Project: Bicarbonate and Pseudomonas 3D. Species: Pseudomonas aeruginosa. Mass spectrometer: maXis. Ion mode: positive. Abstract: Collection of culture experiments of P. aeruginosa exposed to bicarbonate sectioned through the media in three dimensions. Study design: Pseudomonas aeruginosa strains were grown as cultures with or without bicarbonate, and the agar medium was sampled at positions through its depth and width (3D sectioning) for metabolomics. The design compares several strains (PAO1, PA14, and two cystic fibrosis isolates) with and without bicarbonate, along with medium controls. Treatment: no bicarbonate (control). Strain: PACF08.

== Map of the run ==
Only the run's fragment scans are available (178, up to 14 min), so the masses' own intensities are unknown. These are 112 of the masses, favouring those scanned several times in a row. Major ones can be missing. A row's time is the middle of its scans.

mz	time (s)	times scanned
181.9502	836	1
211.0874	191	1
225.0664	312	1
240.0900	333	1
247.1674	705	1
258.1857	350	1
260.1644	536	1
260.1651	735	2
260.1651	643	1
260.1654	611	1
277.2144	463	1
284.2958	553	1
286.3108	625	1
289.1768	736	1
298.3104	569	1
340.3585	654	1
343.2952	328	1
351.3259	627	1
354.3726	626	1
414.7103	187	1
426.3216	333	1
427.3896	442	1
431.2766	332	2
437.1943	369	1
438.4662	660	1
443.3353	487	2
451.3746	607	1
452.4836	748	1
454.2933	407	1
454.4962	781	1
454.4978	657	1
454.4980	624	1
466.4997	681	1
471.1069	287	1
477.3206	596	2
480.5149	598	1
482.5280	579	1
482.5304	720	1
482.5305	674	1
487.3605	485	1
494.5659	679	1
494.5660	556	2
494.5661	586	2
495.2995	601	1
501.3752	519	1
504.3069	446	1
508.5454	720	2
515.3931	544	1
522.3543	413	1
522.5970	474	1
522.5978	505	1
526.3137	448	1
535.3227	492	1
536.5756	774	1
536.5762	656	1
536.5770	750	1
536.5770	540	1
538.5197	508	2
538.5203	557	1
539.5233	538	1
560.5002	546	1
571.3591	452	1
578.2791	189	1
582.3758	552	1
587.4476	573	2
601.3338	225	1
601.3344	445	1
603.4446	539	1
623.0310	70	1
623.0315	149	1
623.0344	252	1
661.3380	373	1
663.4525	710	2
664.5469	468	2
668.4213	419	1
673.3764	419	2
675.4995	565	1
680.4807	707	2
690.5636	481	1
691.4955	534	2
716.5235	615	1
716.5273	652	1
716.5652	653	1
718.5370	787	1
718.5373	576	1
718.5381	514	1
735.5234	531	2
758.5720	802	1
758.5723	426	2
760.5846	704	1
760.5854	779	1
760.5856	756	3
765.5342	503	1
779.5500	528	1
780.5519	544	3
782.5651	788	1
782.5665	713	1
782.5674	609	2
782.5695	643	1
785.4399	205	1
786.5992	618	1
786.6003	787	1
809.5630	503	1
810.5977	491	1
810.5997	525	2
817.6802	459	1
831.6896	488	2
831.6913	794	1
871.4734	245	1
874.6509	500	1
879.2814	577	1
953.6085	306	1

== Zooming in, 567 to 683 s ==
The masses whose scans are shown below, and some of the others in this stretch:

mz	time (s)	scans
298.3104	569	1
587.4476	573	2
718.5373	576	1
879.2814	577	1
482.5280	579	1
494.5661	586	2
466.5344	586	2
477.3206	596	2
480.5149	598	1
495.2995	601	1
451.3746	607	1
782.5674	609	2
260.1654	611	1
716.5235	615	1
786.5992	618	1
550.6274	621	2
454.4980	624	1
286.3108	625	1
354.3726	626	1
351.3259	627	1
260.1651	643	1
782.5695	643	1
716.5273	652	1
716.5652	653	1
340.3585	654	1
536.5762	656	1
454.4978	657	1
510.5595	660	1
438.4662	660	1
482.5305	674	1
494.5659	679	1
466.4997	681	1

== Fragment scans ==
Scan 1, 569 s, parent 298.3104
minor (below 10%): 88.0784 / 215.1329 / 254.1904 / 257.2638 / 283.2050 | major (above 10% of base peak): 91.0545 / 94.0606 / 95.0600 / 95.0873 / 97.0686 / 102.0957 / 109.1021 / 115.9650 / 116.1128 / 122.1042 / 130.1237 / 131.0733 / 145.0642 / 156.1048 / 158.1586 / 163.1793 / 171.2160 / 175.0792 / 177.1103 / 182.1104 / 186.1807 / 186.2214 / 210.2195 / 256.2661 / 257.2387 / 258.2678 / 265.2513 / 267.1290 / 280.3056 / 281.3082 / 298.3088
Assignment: Ion formula probably C19H40NO+. Some main peaks are unassigned, so the spectrum may be mixed.

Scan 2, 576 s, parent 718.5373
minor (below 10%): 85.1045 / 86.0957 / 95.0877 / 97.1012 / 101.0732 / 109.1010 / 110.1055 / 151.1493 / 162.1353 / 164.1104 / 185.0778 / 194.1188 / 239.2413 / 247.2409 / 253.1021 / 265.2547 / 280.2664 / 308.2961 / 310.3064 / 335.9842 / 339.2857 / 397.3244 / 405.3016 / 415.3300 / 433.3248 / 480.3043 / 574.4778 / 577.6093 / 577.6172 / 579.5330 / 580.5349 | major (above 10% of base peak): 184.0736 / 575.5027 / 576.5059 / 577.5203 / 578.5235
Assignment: Ion formula C39H77NO8P+; adduct and structure open.
Peak formulas, by exact mass: 579.5330 C37H71O4+ | 577.5203 C37H69O4+ | 575.5027 C37H67O4+ | 308.2961 C20H38NO+ | 247.2409 C18H31+ | 184.0736 C5H15NO4P+ | 109.1010 C8H13+ | 86.0957 C5H12N+

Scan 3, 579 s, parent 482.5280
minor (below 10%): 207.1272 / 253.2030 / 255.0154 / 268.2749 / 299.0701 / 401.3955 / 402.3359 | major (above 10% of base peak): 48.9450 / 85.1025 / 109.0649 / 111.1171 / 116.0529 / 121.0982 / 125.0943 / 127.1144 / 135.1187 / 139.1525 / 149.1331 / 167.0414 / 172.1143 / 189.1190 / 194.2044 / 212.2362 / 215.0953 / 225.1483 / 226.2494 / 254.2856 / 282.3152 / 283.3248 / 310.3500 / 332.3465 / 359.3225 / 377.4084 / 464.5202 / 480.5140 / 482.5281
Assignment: Ion formula probably C32H68NO+. This scan alone may not settle the call.

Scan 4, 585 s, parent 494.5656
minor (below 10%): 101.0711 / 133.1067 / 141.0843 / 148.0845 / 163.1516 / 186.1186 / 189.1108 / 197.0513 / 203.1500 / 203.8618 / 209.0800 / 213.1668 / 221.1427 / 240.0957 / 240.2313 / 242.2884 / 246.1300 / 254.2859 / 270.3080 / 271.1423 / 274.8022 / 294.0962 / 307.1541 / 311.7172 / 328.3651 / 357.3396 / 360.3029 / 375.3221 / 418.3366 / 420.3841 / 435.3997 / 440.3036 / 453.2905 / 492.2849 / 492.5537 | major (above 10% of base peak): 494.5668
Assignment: Ion formula probably C34H72N+.

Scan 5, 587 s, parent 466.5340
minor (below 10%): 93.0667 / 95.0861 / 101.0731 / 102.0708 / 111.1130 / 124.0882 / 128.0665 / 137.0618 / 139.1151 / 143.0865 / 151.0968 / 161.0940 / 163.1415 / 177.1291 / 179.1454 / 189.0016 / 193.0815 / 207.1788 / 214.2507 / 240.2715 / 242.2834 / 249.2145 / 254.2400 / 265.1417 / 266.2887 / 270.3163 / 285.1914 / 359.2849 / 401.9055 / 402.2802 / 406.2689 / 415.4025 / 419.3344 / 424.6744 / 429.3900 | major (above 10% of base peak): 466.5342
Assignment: Ion formula probably C32H68N+.

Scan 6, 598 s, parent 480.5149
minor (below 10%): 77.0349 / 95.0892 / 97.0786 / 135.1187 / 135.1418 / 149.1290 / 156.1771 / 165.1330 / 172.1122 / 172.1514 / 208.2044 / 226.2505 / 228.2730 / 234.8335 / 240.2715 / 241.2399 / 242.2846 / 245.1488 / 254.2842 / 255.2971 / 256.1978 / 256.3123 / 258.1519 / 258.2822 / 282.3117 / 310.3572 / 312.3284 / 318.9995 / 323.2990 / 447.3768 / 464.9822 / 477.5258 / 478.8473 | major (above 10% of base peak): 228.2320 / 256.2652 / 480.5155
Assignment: Ion formula probably C32H66NO+.

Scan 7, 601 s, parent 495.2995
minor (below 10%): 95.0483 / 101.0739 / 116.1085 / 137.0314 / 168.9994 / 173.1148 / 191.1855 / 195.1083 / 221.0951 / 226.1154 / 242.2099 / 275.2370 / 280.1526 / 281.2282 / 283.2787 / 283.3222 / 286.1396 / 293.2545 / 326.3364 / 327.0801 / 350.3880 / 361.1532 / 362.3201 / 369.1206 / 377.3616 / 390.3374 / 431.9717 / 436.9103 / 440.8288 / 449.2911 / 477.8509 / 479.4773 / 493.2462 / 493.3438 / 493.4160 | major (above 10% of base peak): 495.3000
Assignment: Ion formula probably C29H45NaO3P+. This ion alone may not settle the call.

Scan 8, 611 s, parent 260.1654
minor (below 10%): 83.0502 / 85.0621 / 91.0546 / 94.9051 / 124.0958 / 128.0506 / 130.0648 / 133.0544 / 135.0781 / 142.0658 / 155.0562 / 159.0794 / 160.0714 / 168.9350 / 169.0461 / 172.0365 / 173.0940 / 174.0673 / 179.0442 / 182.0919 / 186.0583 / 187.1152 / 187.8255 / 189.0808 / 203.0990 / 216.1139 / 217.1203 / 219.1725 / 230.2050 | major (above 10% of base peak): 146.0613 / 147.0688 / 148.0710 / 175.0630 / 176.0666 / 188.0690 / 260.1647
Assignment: Likely 2-heptyl-3-hydroxy-4(1H)-Quinolone, CCCCCCCc1nc2ccccc2c(O)c1O or a close isomer (C16H21NO2, [M+H]+).
Peak formulas, by exact mass: 260.1647 C16H22NO2+ (precursor) | 217.1203 C14H17O2+ | 188.0690 C11H10NO2+ | 175.0630 C10H9NO2+• | 159.0794 C11H11O+ | 147.0688 C9H9NO+• | 142.0658 C10H8N+ | 130.0648 C9H8N+ | 91.0546 C7H7+ | 83.0502 C5H7O+
Possible structures for C16H21NO2 [M+H]+ (probability): 0.43 2-heptyl-3-hydroxy-4(1H)-Quinolone, CCCCCCCc1nc2ccccc2c(O)c1O | 0.57 other

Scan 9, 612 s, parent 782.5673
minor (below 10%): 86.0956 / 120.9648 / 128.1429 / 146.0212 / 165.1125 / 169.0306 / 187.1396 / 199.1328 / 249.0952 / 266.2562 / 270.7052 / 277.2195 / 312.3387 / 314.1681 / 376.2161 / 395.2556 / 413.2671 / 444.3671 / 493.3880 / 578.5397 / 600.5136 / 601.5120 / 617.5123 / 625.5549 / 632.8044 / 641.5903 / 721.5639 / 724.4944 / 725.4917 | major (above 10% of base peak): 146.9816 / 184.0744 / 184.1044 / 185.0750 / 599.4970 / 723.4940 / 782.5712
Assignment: Likely the lipid PC 36:4 (C44H80NO8P, [M+H]+).
Peak formulas, by exact mass: 782.5712 C44H81NO8P+ (precursor) | 723.4940 C41H72O8P+ | 641.5903 C43H77O3+ | 625.5549 C42H73O3+ | 617.5123 C39H69O5+ | 493.3880 C30H53O5+ | 444.3671 C25H50NO5+ | 199.1328 C11H19O3+ | 165.1125 C7H17O4+ | 146.0212 CH9NO5P+ | 128.1429 C8H18N+ | 86.0956 C5H12N+

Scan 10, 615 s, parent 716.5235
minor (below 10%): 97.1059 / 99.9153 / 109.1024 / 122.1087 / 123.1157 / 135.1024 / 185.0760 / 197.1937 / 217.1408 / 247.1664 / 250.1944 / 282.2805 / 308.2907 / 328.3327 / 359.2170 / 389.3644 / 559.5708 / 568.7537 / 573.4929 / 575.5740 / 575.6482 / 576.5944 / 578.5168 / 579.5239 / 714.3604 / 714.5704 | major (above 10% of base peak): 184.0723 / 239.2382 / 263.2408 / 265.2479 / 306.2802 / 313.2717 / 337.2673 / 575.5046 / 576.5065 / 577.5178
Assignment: Ion formula C39H75NO8P+; adduct and structure open. Class: Glycerophospholipids.
Peak formulas, by exact mass: 577.5178 C37H69O4+ | 575.5046 C37H67O4+ | 359.2170 C15H36O7P+ | 313.2717 C19H37O3+ | 306.2802 C20H36NO+ | 282.2805 C18H36NO+ | 239.2382 C16H31O+ | 184.0723 C5H15NO4P+ | 135.1024 C6H15O3+ | 123.1157 C9H15+

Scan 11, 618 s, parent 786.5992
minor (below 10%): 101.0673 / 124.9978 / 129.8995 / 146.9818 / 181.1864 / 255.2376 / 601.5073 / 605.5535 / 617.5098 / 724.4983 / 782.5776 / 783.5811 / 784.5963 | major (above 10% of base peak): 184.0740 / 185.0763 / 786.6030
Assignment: Ion formula C44H85NO8P+; adduct and structure open. Class: Glycerophospholipids.
Peak formulas, by exact mass: 617.5098 C39H69O5+

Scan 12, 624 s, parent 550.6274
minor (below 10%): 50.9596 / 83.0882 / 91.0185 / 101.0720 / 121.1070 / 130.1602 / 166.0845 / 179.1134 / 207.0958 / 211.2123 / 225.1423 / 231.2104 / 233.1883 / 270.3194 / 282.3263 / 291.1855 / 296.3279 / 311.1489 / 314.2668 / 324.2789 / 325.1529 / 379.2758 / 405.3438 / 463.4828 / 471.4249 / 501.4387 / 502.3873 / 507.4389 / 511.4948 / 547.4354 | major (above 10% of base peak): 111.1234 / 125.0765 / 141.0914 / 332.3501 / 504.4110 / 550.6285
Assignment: Ion formula probably C38H80N+.

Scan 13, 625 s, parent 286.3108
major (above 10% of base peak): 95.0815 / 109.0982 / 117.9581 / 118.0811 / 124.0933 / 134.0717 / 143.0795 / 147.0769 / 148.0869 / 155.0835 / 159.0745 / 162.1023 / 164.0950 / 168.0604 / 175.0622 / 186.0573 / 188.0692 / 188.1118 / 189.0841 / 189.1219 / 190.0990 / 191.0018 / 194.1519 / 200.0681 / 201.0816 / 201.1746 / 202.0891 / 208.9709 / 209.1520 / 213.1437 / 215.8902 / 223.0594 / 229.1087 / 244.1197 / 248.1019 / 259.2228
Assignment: Ion formula probably C18H40NO+. Some main peaks are unassigned, so the spectrum may be mixed.

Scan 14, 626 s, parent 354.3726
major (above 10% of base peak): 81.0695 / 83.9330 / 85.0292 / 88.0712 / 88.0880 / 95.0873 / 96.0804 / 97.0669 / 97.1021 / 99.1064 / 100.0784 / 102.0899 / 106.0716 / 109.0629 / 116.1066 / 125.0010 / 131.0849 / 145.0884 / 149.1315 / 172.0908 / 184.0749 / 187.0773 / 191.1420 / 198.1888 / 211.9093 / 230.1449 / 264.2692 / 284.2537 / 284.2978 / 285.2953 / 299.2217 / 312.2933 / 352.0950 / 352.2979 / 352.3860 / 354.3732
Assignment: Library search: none. No confident formula. Low-mass fragments fit 131.0849 C10H11+, 97.1021 C7H13+, 96.0804 C6H10N+, 88.0880 C3H10N3+, 85.0292 C4H5O2+, 81.0695 C6H9+.

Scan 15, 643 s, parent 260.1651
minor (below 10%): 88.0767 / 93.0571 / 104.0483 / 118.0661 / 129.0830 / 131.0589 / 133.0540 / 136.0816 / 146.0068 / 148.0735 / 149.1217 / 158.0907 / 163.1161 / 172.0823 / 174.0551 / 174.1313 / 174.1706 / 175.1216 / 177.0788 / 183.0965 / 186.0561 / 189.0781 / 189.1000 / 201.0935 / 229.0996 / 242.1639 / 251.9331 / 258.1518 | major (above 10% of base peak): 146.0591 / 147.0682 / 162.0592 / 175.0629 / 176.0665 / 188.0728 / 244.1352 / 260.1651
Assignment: Likely formula C16H21NO2 ([M+H]+, ion C16H22NO2+). Class: Quinolines and derivatives.
Peak formulas, by exact mass: 260.1651 C16H22NO2+ (precursor) | 175.0629 C10H9NO2+• | 174.0551 C10H8NO2+ | 147.0682 C9H9NO+• | 146.0591 C9H8NO+ | 118.0661 C8H8N+ | 104.0483 C7H6N+ | 88.0767 C4H10NO+
Possible structures for C16H21NO2 [M+H]+ (probability): 0.31 2-heptyl-3-hydroxy-4(1H)-Quinolone, CCCCCCCc1nc2ccccc2c(O)c1O | 0.69 other

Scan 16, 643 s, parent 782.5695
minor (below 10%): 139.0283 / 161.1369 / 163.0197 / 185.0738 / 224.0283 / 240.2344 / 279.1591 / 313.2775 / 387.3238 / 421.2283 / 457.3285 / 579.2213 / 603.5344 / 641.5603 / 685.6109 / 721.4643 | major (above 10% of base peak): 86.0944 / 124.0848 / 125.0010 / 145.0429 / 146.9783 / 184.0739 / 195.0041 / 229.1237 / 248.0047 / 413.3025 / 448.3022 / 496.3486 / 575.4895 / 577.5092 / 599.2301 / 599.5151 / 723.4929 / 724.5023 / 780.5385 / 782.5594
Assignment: Likely formula C44H80NO8P ([M+H]+, ion C44H81NO8P+). Class: Glycerophospholipids.
Peak formulas, by exact mass: 782.5594 C44H81NO8P+ (precursor) | 724.5023 C41H73O8P+• | 723.4929 C41H72O8P+ | 641.5603 C39H78O4P+ | 603.5344 C39H71O4+ | 387.3238 C26H43O2+ | 279.1591 C16H23O4+ | 229.1237 C15H17O2+ | 195.0041 C5H8O6P+

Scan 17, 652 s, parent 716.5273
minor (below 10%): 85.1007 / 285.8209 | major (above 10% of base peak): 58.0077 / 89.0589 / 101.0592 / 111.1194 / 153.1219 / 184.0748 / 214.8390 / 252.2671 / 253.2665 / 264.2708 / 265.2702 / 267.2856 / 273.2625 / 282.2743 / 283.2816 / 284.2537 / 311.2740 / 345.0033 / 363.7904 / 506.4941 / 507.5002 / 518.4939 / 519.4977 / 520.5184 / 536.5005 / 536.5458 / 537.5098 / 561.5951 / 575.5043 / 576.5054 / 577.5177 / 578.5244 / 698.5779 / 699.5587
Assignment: Ion formula probably C39H75NO8P+. This scan alone may not settle the call.
Peak formulas, by exact mass: 577.5177 C37H69O4+ | 575.5043 C37H67O4+ | 536.5005 C34H66NO3+ | 518.4939 C34H64NO2+ | 506.4941 C33H64NO2+ | 311.2740 C23H35+ | 252.2671 C17H34N+ | 184.0748 C12H10NO+ | 101.0592 C5H9O2+ | 85.1007 C6H13+

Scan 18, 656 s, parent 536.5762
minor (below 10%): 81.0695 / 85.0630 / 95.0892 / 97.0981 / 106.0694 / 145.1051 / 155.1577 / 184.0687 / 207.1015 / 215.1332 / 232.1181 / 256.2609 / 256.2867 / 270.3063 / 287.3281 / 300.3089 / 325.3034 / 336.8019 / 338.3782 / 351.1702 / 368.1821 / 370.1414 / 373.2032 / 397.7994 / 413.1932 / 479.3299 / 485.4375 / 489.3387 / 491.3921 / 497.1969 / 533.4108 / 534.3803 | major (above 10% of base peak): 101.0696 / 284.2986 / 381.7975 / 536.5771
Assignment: Ion formula probably C36H74NO+. This scan alone may not settle the call.

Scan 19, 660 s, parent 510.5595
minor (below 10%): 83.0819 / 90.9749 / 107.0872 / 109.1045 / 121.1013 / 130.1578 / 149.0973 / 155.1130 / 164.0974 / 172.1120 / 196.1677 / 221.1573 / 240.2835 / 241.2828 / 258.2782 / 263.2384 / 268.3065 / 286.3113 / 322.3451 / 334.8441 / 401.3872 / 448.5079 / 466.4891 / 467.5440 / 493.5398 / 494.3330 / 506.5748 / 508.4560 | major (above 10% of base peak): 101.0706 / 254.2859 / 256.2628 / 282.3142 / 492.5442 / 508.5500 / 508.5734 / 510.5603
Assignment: Ion formula probably C34H72NO+. This scan alone may not settle the call.

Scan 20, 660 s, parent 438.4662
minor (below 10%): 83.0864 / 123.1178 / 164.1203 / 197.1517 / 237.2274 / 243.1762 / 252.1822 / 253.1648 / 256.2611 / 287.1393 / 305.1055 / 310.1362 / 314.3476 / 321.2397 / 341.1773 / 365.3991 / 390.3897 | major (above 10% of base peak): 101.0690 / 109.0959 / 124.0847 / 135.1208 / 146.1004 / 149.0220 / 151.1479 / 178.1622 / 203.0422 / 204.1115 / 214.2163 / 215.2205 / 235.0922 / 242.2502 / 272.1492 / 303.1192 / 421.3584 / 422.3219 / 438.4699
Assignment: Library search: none. No confident formula. Low-mass fragments fit 151.1479 C11H19+, 123.1178 C9H15+, 83.0864 C6H11+.

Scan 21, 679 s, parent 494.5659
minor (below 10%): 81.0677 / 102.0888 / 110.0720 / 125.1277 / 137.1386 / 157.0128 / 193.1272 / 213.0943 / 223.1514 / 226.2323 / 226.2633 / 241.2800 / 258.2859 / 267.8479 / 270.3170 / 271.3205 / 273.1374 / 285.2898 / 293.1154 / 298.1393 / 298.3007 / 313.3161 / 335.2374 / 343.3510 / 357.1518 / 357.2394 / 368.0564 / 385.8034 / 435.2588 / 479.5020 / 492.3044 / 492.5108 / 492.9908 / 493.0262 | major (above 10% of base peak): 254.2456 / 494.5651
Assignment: Ion formula probably C34H72N+.

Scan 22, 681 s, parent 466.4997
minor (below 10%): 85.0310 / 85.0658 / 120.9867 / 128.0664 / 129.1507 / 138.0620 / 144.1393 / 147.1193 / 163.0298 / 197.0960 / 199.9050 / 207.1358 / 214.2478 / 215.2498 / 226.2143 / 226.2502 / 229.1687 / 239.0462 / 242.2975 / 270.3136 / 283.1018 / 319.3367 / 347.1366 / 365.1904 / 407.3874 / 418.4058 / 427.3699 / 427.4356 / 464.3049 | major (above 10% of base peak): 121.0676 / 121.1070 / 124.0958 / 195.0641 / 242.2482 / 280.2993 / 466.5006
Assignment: Ion formula probably C31H64NO+. This scan alone may not settle the call.

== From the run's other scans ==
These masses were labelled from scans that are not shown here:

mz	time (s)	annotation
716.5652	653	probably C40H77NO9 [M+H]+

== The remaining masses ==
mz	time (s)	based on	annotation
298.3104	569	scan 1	tentatively C19H40NO+ (the spectrum may be mixed)
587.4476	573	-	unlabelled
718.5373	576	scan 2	C39H77NO8P+
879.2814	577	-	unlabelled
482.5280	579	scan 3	tentatively C32H68NO+
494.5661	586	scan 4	tentatively C34H72N+
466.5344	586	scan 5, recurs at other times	tentatively C32H68N+ (perhaps background, or a peak's tail)
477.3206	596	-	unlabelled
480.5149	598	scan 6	tentatively C32H66NO+
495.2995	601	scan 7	tentatively C29H45NaO3P+
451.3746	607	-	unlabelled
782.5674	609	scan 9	likely PC 36:4, C44H80NO8P [M+H]+
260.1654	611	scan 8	likely 2-heptyl-3-hydroxy-4(1H)-Quinolone or an isomer, C16H21NO2 [M+H]+
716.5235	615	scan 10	C39H75NO8P+
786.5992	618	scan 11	C44H85NO8P+
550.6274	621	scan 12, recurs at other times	tentatively C38H80N+ (perhaps background, or a peak's tail)
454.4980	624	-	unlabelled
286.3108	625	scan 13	tentatively C18H40NO+ (the spectrum may be mixed)
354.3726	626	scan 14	unlabelled
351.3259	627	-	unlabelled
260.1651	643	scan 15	probably C16H21NO2 [M+H]+
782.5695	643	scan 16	probably C44H80NO8P [M+H]+
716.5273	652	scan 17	tentatively C39H75NO8P+
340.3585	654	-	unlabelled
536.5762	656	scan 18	tentatively C36H74NO+
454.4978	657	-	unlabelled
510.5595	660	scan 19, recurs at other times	tentatively C34H72NO+ (perhaps background, or a peak's tail)
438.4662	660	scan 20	unlabelled
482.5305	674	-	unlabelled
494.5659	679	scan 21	tentatively C34H72N+
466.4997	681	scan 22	tentatively C31H64NO+